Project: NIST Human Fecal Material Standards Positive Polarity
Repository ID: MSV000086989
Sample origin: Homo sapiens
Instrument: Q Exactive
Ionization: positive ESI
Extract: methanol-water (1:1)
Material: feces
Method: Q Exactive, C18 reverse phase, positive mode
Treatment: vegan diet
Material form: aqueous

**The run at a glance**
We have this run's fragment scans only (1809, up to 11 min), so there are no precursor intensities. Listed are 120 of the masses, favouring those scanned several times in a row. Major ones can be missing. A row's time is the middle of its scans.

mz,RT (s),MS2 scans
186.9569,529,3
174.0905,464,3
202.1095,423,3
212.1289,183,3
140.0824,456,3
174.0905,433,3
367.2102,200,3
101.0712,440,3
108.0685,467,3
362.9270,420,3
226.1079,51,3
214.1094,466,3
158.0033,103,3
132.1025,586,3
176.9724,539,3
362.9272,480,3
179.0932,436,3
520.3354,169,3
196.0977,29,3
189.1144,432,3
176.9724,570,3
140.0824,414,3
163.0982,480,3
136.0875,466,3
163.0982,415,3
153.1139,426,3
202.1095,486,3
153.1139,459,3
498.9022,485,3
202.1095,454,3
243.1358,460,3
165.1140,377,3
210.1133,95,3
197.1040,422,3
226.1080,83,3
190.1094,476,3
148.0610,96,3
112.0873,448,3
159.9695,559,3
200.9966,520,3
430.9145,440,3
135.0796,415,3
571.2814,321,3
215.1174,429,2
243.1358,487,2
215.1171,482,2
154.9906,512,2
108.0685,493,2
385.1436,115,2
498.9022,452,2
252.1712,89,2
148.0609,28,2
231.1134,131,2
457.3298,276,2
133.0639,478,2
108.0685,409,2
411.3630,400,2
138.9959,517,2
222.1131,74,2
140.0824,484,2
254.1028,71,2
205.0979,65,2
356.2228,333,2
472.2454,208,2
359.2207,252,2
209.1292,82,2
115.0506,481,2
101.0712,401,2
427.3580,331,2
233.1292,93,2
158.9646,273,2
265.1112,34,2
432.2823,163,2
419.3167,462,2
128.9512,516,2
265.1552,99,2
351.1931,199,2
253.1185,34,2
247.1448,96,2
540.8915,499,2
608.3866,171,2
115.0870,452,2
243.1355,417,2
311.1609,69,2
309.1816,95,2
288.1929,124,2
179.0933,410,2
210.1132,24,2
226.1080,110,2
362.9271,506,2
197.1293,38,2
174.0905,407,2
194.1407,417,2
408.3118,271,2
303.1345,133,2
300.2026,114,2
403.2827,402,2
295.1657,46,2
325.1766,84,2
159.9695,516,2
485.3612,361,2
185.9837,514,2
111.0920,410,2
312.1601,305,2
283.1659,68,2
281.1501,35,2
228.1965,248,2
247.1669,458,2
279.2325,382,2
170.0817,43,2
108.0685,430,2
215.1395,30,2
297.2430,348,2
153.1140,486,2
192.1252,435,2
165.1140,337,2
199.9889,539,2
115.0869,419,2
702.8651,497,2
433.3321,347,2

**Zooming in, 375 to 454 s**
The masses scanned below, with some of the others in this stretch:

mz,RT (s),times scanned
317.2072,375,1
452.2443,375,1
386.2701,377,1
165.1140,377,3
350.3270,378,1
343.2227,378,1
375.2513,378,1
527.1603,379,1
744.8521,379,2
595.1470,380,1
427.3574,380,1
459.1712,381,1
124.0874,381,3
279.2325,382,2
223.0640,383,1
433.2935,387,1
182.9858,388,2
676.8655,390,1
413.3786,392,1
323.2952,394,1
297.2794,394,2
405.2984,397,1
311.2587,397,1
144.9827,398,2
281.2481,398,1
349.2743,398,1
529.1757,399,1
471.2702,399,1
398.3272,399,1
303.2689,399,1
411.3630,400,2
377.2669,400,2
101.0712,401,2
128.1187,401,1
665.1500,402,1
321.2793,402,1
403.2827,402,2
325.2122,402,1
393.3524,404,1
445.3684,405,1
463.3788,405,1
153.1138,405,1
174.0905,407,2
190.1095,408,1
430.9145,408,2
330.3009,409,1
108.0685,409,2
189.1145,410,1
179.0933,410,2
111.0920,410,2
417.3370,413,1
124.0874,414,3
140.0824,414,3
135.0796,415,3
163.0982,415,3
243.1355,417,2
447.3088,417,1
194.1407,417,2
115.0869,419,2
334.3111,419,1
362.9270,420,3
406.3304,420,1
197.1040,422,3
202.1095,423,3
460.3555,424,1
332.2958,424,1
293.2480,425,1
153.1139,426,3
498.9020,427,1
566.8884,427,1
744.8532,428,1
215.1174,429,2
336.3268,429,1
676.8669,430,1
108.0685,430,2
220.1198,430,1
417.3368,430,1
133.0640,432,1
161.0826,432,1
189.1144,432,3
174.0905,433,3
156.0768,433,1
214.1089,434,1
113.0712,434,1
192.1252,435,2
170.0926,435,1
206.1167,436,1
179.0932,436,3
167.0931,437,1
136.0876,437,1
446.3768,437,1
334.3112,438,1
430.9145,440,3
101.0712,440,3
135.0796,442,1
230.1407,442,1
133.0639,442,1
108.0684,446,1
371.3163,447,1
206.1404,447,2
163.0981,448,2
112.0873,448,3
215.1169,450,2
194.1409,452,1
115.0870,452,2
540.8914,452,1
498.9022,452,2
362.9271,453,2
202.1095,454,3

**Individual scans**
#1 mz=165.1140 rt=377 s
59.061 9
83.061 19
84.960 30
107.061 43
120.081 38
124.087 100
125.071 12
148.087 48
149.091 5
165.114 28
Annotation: Ion formula C8H13N4+; adduct and structure open.
Peaks:
165.114: C8H13N4+ (precursor)
148.087: C8H10N3+ (NH3 lost)
124.087: C6H10N3+ (C2H3N lost)
107.061: C6H7N2+ (C2H6N2 lost)
83.061: C4H7N2+ (C4H6N2 lost)
59.061: C2H7N2+ (C6H6N2 lost)

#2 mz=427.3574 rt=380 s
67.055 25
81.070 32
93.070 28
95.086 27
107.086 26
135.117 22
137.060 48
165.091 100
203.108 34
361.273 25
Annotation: Ion formula C29H47O2+; adduct and structure open. Class: Prenol lipids.
Peaks:
203.108: C13H15O2+
165.091: C10H13O2+
137.060: C8H9O2+
135.117: C10H15+
107.086: C8H11+
95.086: C7H11+
93.070: C7H9+
81.070: C6H9+
67.055: C5H7+

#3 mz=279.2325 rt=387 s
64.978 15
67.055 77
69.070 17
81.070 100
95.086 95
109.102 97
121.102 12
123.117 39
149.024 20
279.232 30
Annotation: Ion formula C18H31O2+; adduct and structure open. Class: Fatty Acyls.
Peaks:
279.232: C18H31O2+ (precursor)
123.117: C9H15+ (C9H16O2 lost)
121.102: C9H13+ (C9H18O2 lost)
109.102: C8H13+ (C10H18O2 lost)
95.086: C7H11+ (C11H20O2 lost)
81.070: C6H9+ (C12H22O2 lost)
69.070: C5H9+
67.055: C5H7+

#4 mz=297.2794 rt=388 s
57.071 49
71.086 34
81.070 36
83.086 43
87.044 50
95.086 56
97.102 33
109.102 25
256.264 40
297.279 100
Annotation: Likely formula C19H36O2 ([M+H]+, ion C19H37O2+).
Peaks:
297.279: C19H37O2+ (precursor)
109.102: C8H13+ (C11H24O2 lost)
97.102: C7H13+
95.086: C7H11+
87.044: C4H7O2+
83.086: C6H11+
81.070: C6H9+
71.086: C5H11+
57.071: C4H9+

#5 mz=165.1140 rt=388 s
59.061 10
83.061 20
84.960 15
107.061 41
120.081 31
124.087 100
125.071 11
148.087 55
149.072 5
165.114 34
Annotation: Ion formula C8H13N4+; adduct and structure open.
Peaks:
165.114: C8H13N4+ (precursor)
148.087: C8H10N3+ (NH3 lost)
124.087: C6H10N3+ (C2H3N lost)
107.061: C6H7N2+ (C2H6N2 lost)
83.061: C4H7N2+ (C4H6N2 lost)
59.061: C2H7N2+ (C6H6N2 lost)

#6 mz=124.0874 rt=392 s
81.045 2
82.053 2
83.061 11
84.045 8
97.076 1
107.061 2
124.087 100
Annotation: Ion formula C6H10N3+; adduct and structure open.
Peaks:
124.087: C6H10N3+ (precursor)
107.061: C6H7N2+ (NH3 lost)
97.076: C5H9N2+ (HCN lost)
83.061: C4H7N2+ (C2H3N lost)
81.045: C4H5N2+ (C2H5N lost)

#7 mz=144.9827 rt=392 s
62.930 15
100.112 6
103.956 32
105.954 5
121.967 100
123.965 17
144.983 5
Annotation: Likely inorganic or metal-containing ion.

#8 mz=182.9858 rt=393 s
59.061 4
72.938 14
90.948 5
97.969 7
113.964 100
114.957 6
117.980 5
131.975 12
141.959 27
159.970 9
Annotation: Likely inorganic or metal-containing ion.

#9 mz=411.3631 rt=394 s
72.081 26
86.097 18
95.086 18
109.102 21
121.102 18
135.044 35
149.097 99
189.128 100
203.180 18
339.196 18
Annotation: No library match. Formula: undetermined. Fragments with one fitting formula: 149.097 C10H13O+, 121.102 C9H13+, 109.102 C8H13+, 95.086 C7H11+, 86.097 C5H12N+, 72.081 C4H10N+.

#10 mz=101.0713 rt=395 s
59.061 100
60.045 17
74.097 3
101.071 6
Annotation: Likely formula C4H8N2O ([M+H]+, ion C4H9N2O+). Class: Carboxylic acids and derivatives.
Chance of each structure for C4H8N2O [M+H]+:
N-(1-aminoethylidene)acetamide, CC(=O)N=C(C)N: 0.20
N-(methyliminomethyl)acetamide, CN=CNC(C)=O: 0.05
other: 0.75
Peaks:
101.071: C4H9N2O+ (precursor)
60.045: C2H6NO+ (C2H3N lost)
59.061: C2H7N2+ (C2H2O lost)

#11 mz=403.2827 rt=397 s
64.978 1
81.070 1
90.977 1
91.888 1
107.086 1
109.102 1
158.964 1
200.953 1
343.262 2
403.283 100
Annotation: Tentative composition C23H40NaO4+.

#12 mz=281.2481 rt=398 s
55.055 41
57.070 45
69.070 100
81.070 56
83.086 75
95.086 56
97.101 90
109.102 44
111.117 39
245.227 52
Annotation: Ion formula C18H33O2+; adduct and structure open. Class: Fatty Acyls.
Peaks:
245.227: C18H29+ (2 H2O lost)
111.117: C8H15+ (C10H18O2 lost)
109.102: C8H13+ (C10H20O2 lost)
97.101: C7H13+ (C11H20O2 lost)
95.086: C7H11+ (C11H22O2 lost)
83.086: C6H11+ (C12H22O2 lost)
81.070: C6H9+
69.070: C5H9+
57.070: C4H9+
55.055: C4H7+

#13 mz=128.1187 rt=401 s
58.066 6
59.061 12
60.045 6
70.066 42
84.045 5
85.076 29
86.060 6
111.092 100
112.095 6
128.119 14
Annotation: Ion formula C6H14N3+; adduct and structure open.
Chance of each structure for C6H13N3 [M+H]+:
2-(2-methyl-4,5-dihydroimidazol-1-yl)ethanamine, CC1=NCCN1CCN: 0.10
other: 0.90
Peaks:
128.119: C6H14N3+ (precursor)
111.092: C6H11N2+ (NH3 lost)
85.076: C4H9N2+ (C2H5N lost)
70.066: C4H8N+ (C2H6N2 lost)
59.061: C2H7N2+ (C4H7N lost)
58.066: C3H8N+ (C3H6N2 lost)

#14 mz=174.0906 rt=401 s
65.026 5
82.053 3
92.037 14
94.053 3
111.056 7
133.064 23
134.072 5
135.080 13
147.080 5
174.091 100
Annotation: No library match. Formula: undetermined. Precursor loses HCN to 147.080. Fragments with one fitting formula: 134.072 C7H8N3+.

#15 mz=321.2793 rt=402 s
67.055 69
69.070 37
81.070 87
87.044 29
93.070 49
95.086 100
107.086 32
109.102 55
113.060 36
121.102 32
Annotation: Ion formula C21H37O2+; adduct and structure open.
Peaks:
121.102: C9H13+
113.060: C6H9O2+
109.102: C8H13+
107.086: C8H11+
95.086: C7H11+
93.070: C7H9+
87.044: C4H7O2+
81.070: C6H9+
69.070: C5H9+
67.055: C5H7+

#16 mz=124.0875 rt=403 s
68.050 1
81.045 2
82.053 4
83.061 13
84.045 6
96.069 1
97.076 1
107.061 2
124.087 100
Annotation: Ion formula C6H10N3+; adduct and structure open.
Peaks:
124.087: C6H10N3+ (precursor)
107.061: C6H7N2+ (NH3 lost)
97.076: C5H9N2+ (HCN lost)
83.061: C4H7N2+ (C2H3N lost)
81.045: C4H5N2+ (C2H5N lost)
68.050: C4H6N+ (C2H4N2 lost)

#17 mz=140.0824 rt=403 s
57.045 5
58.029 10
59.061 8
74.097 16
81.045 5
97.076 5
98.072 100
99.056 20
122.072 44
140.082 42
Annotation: Likely formula C6H9N3O ([M+H]+, ion C6H10N3O+).
Peaks:
140.082: C6H10N3O+ (precursor)
122.072: C6H8N3+ (H2O lost)
99.056: C4H7N2O+ (C2H3N lost)
98.072: C4H8N3+ (C2H2O lost)
97.076: C5H9N2+ (HNCO lost)
81.045: C4H5N2+ (C2H5NO lost)
59.061: C2H7N2+ (C4H3NO lost)
58.029: C2H4NO+ (C4H6N2 lost)
57.045: C2H5N2+ (C4H5NO lost)

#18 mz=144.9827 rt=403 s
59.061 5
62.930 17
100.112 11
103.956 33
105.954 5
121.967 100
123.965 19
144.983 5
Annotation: Likely inorganic or metal-containing ion.

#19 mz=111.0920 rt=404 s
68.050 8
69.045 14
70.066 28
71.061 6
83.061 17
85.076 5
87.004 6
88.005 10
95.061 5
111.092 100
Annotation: Ion formula C6H11N2+; adduct and structure open.
Peaks:
111.092: C6H11N2+ (precursor)
95.061: C5H7N2+ (CH4 lost)
85.076: C4H9N2+ (C2H2 lost)
83.061: C4H7N2+ (C2H4 lost)
71.061: C3H7N2+ (C3H4 lost)
70.066: C4H8N+ (C2H3N lost)
69.045: C3H5N2+ (C3H6 lost)
68.050: C4H6N+ (C2H5N lost)

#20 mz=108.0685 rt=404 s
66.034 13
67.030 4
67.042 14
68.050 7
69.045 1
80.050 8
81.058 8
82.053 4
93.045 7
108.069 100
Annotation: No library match. Formula: undetermined. Precursor loses HCN to 81.058. Fragments with one fitting formula: 93.045 C5H5N2+, 80.050 C5H6N+, 69.045 C3H5N2+, 68.050 C4H6N+, 67.030 C3H3N2+, 66.034 C4H4N+.

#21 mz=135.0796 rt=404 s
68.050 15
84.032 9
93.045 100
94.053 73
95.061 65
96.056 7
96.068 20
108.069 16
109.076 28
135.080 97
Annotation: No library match. Formula: undetermined. Precursor loses HCN to 108.069. Fragments with one fitting formula: 96.056 C4H6N3+, 95.061 C5H7N2+, 93.045 C5H5N2+, 68.050 C4H6N+.

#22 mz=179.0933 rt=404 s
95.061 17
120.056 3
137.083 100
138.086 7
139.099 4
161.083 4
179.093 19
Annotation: Ion formula C8H11N4O+; adduct and structure open.
Peaks:
179.093: C8H11N4O+ (precursor)
161.083: C8H9N4+ (H2O lost)
137.083: C6H9N4+ (C2H2O lost)
95.061: C5H7N2+ (C3H4N2O lost)

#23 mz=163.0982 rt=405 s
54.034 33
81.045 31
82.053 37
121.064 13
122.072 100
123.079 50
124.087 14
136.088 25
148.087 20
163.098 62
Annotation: Ion formula C8H11N4+; adduct and structure open.
Peaks:
163.098: C8H11N4+ (precursor)
136.088: C7H10N3+ (HCN lost)
124.087: C6H10N3+ (C2HN lost)
123.079: C6H9N3+•
122.072: C6H8N3+ (C2H3N lost)
121.064: C6H7N3+•
81.045: C4H5N2+ (C4H6N2 lost)
54.034: C3H4N+ (C5H7N3 lost)

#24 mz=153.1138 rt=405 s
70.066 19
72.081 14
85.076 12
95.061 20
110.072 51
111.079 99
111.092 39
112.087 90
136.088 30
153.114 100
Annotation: Ion formula C7H13N4+; adduct and structure open.
Peaks:
153.114: C7H13N4+ (precursor)
136.088: C7H10N3+ (NH3 lost)
112.087: C5H10N3+ (C2H3N lost)
111.092: C6H11N2+ (CH2N2 lost)
110.072: C5H8N3+ (C2H5N lost)
95.061: C5H7N2+ (C2H6N2 lost)
85.076: C4H9N2+ (C3H4N2 lost)
72.081: C4H10N+ (C3H3N3 lost)
70.066: C4H8N+ (C3H5N3 lost)

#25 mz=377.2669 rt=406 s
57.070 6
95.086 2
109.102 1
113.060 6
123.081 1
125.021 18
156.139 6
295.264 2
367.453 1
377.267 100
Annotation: Tentative composition C21H38NaO4+. This scan alone may not settle the call.
Peaks:
377.267: C21H38NaO4+ (precursor)
295.264: C19H35O2+ (C2H3NaO2 lost)
125.021: C4H6NaO3+
123.081: C8H11O+
113.060: C6H9O2+
109.102: C8H13+
95.086: C7H11+
57.070: C4H9+

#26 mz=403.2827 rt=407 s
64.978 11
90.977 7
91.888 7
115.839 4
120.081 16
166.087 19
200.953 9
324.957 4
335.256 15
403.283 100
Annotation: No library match. Formula: undetermined. Fragments with one fitting formula: 166.087 C9H12NO2+, 120.081 C8H10N+.

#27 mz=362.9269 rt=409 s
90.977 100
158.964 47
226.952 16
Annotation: Likely salt cluster ion.

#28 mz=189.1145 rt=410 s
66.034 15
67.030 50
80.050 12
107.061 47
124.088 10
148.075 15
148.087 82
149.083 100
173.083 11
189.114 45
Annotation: Tentative composition C10H13N4+.
Peaks:
189.114: C10H13N4+ (precursor)
173.083: C9H9N4+ (CH4 lost)
149.083: C7H9N4+ (C3H4 lost)
148.087: C8H10N3+ (C2H3N lost)
148.075: C7H8N4+•
124.088: C6H10N3+ (C4H3N lost)
107.061: C6H7N2+ (C4H6N2 lost)
80.050: C5H6N+ (C5H7N3 lost)
67.030: C3H3N2+ (C7H10N2 lost)
66.034: C4H4N+ (C6H9N3 lost)

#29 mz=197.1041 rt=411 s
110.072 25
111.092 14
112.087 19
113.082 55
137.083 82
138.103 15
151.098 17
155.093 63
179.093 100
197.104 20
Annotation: Likely formula C8H12N4O2 ([M+H]+, ion C8H13N4O2+).
Peaks:
197.104: C8H13N4O2+ (precursor)
179.093: C8H11N4O+ (H2O lost)
155.093: C6H11N4O+ (C2H2O lost)
151.098: C7H11N4+ (CH2O2 lost)
138.103: C7H12N3+ (CHNO2 lost)
137.083: C6H9N4+ (C2H4O2 lost)
113.082: C4H9N4+ (C4H4O2 lost)
112.087: C5H10N3+ (C3H3NO2 lost)
111.092: C6H11N2+ (C2H2N2O2 lost)
110.072: C5H8N3+ (C3H5NO2 lost)

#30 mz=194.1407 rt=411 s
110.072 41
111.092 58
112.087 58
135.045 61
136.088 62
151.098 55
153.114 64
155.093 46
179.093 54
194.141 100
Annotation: Tentative composition C9H16N5+.
Peaks:
194.141: C9H16N5+ (precursor)
153.114: C7H13N4+ (C2H3N lost)
151.098: C7H11N4+ (C2H5N lost)
136.088: C7H10N3+ (C2H6N2 lost)
112.087: C5H10N3+ (C4H6N2 lost)
111.092: C6H11N2+ (C3H5N3 lost)
110.072: C5H8N3+ (C4H8N2 lost)

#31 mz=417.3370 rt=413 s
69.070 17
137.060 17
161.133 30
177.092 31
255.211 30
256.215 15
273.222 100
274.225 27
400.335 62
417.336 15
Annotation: Likely formula C27H44O3 ([M+H]+, ion C27H45O3+). Class: Prenol lipids.
Chance of each structure for C27H44O3 [M+H]+:
CC1CCC2(OC1)OC1CC3C4CCC5CCC(O)CC5(C)C4CCC3(C)C1C2C: 0.08
Tigogenin, CC1CCC2(OC1)OC1CC3C4CCC5CC(O)CCC5(C)C4CCC3(C)C1C2C: 0.07
other: 0.85
Peaks:
417.336: C27H45O3+ (precursor)
400.335: C27H44O2+•
273.222: C19H29O+ (C8H16O2 lost)
255.211: C19H27+ (C8H18O3 lost)
177.092: C11H13O2+
161.133: C12H17+
137.060: C8H9O2+
69.070: C5H9+

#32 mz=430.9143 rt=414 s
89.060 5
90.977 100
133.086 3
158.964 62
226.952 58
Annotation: Likely salt cluster ion.

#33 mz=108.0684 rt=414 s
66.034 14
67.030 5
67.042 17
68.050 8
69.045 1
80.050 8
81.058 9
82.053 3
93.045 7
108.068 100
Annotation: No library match. Formula: undetermined. Precursor loses HCN to 81.058. Fragments with one fitting formula: 93.045 C5H5N2+, 80.050 C5H6N+, 69.045 C3H5N2+, 68.050 C4H6N+, 67.030 C3H3N2+, 66.034 C4H4N+.

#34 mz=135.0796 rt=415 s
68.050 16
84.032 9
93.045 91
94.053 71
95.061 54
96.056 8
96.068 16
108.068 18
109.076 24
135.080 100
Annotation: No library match. Formula: undetermined. Precursor loses HCN to 108.068. Fragments with one fitting formula: 96.056 C4H6N3+, 95.061 C5H7N2+, 93.045 C5H5N2+, 68.050 C4H6N+.

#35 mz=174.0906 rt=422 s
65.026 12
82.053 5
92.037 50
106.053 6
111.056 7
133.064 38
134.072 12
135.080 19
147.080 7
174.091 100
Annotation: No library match. Formula: undetermined. Precursor loses HCN to 147.080. Fragments with one fitting formula: 134.072 C7H8N3+.

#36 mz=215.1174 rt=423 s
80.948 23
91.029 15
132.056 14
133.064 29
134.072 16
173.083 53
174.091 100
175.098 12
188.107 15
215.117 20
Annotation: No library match. Formula: undetermined. Precursor loses HCN to 188.107. Fragments with one fitting formula: 173.083 C9H9N4+, 91.029 C5H3N2+.

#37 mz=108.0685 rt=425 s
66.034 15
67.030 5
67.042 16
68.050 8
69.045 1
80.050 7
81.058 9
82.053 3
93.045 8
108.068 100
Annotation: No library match. Formula: undetermined. Precursor loses HCN to 81.058. Fragments with one fitting formula: 93.045 C5H5N2+, 80.050 C5H6N+, 69.045 C3H5N2+, 68.050 C4H6N+, 67.030 C3H3N2+, 66.034 C4H4N+.

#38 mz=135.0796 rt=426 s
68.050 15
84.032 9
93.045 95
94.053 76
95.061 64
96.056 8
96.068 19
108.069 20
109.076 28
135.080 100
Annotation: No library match. Formula: undetermined. Precursor loses HCN to 108.069. Fragments with one fitting formula: 96.056 C4H6N3+, 95.061 C5H7N2+, 93.045 C5H5N2+, 68.050 C4H6N+.

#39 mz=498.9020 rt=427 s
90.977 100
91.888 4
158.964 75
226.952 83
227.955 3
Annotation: Likely salt cluster ion.

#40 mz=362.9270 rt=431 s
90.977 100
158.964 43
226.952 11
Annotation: Likely salt cluster ion.

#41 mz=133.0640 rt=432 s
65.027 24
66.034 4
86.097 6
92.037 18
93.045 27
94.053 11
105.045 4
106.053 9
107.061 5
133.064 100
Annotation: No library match. Formula: undetermined. Precursor loses HCN to 106.053. Fragments with one fitting formula: 105.045 C6H5N2+, 93.045 C5H5N2+, 86.097 C5H12N+, 66.034 C4H4N+.

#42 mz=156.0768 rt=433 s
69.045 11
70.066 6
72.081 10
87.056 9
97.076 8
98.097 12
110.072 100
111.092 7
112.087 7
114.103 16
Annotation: Tentatively histidine, NC(Cc1c[nH]cn1)C(=O)O (C6H9N3O2, [M+H]+).
Chance of each structure for C6H9N3O2 [M+H]+:
histidine, NC(Cc1c[nH]cn1)C(=O)O: 0.63
other: 0.37
Peaks:
112.087: C5H10N3+ (CO2 lost)
110.072: C5H8N3+ (CH2O2 lost)
97.076: C5H9N2+ (CHNO2 lost)
87.056: C3H7N2O+ (C3H3NO lost)
72.081: C4H10N+ (C2N2O2 lost)
70.066: C4H8N+ (C2H2N2O2 lost)
69.045: C3H5N2+ (C3H5NO2 lost)

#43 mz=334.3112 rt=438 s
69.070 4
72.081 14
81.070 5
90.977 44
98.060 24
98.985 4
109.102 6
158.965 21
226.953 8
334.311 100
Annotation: Tentative composition C22H40NO+. This spectrum alone may not be enough to confirm it.

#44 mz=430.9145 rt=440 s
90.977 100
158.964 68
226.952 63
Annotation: Likely salt cluster ion.

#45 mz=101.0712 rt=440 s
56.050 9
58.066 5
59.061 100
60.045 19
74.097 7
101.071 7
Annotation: Likely formula C4H8N2O ([M+H]+, ion C4H9N2O+).
Peaks:
101.071: C4H9N2O+ (precursor)
60.045: C2H6NO+ (C2H3N lost)
59.061: C2H7N2+ (C2H2O lost)
58.066: C3H8N+ (HNCO lost)
56.050: C3H6N+ (CH3NO lost)

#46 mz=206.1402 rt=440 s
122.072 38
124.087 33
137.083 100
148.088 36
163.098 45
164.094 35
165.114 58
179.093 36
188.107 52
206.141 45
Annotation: Tentative composition C10H16N5+.
Peaks:
206.141: C10H16N5+ (precursor)
188.107: C10H12N4+•
165.114: C8H13N4+ (C2H3N lost)
164.094: C7H10N5+ (C3H6 lost)
163.098: C8H11N4+ (C2H5N lost)
148.088: C8H10N3+ (C2H6N2 lost)
137.083: C6H9N4+ (C4H7N lost)
124.087: C6H10N3+ (C4H6N2 lost)
122.072: C6H8N3+ (C4H8N2 lost)

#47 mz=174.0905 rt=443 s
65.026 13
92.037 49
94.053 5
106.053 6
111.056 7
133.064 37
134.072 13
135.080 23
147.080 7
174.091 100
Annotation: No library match. Formula: undetermined. Precursor loses HCN to 147.080. Fragments with one fitting formula: 134.072 C7H8N3+.

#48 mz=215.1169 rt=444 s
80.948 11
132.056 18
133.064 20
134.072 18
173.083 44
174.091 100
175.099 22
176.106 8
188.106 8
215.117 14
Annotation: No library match. Formula: undetermined. Fragments with one fitting formula: 173.083 C9H9N4+.

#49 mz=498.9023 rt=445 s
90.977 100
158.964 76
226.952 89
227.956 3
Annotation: Likely salt cluster ion.

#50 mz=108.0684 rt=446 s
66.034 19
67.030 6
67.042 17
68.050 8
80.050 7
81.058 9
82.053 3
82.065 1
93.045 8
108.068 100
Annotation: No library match. Formula: undetermined. Precursor loses HCN to 81.058. Fragments with one fitting formula: 93.045 C5H5N2+, 80.050 C5H6N+, 68.050 C4H6N+, 67.030 C3H3N2+, 66.034 C4H4N+.

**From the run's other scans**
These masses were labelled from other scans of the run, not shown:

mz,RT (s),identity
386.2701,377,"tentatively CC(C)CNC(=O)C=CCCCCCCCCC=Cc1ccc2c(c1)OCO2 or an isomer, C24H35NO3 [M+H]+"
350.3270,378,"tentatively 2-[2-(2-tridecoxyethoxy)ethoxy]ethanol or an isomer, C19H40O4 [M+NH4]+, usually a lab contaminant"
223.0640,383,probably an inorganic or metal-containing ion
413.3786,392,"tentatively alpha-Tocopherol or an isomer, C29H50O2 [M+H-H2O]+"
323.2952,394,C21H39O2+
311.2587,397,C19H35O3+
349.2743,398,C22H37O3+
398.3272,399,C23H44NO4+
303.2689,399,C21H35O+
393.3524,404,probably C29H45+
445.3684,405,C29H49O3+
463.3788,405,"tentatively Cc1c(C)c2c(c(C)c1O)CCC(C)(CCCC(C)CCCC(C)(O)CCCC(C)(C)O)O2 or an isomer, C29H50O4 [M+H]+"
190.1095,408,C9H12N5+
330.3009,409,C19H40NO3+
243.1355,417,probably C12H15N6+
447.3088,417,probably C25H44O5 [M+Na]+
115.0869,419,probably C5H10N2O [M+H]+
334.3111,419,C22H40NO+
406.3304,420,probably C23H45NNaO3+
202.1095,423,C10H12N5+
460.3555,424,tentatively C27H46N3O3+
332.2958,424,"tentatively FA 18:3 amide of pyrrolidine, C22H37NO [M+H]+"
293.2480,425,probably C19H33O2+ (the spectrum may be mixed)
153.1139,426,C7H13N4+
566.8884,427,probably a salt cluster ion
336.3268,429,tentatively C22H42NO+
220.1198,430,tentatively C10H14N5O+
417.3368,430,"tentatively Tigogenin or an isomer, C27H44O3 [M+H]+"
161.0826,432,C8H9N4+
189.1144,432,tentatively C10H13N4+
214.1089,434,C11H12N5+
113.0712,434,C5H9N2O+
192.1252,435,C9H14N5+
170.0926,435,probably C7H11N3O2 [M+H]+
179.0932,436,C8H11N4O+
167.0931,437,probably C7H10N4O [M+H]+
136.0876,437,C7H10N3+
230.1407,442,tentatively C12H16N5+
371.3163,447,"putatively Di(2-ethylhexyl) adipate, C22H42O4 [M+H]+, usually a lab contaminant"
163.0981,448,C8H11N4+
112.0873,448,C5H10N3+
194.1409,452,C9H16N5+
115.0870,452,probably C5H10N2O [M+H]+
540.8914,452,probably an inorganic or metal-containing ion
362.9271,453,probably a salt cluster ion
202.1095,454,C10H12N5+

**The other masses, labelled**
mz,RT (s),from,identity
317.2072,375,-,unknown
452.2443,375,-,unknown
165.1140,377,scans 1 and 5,C8H13N4+
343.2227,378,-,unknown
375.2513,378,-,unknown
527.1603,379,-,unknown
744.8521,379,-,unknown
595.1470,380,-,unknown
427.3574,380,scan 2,C29H47O2+
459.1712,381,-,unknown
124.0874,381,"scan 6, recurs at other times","C6H10N3+ (perhaps background, or a peak's tail)"
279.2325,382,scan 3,C18H31O2+
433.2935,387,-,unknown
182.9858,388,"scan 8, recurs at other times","probably an inorganic or metal-containing ion (perhaps background, or a peak's tail)"
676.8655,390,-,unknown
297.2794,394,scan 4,probably C19H36O2 [M+H]+
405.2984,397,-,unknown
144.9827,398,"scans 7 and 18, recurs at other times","probably an inorganic or metal-containing ion (perhaps background, or a peak's tail)"
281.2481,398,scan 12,C18H33O2+
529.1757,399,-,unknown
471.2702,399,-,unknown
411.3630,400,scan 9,unknown
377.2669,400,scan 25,tentatively C21H38NaO4+
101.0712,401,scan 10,probably C4H8N2O [M+H]+
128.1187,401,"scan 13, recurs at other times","C6H14N3+ (perhaps background, or a peak's tail)"
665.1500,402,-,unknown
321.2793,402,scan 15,C21H37O2+
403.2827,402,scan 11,tentatively C23H40NaO4+
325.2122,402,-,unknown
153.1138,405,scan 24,C7H13N4+
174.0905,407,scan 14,unknown
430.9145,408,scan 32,probably a salt cluster ion
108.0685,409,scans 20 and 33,unknown
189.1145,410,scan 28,tentatively C10H13N4+
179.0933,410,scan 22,C8H11N4O+
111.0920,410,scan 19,C6H11N2+
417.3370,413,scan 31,probably C27H44O3 [M+H]+
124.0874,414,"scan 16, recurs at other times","C6H10N3+ (perhaps background, or a peak's tail)"
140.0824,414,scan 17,probably C6H9N3O [M+H]+
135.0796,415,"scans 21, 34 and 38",unknown
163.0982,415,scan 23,C8H11N4+
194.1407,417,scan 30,tentatively C9H16N5+
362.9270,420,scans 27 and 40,probably a salt cluster ion
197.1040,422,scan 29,probably C8H12N4O2 [M+H]+
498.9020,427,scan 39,probably a salt cluster ion
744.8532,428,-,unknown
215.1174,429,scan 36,unknown
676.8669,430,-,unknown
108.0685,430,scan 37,unknown
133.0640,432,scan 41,unknown
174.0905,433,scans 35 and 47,unknown
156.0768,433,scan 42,"tentatively histidine, C6H9N3O2 [M+H]+"
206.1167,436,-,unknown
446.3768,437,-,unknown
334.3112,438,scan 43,tentatively C22H40NO+
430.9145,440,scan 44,probably a salt cluster ion
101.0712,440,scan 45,probably C4H8N2O [M+H]+
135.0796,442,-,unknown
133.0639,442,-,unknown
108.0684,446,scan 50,unknown
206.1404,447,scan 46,tentatively C10H16N5+
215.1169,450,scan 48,unknown
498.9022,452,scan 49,probably a salt cluster ion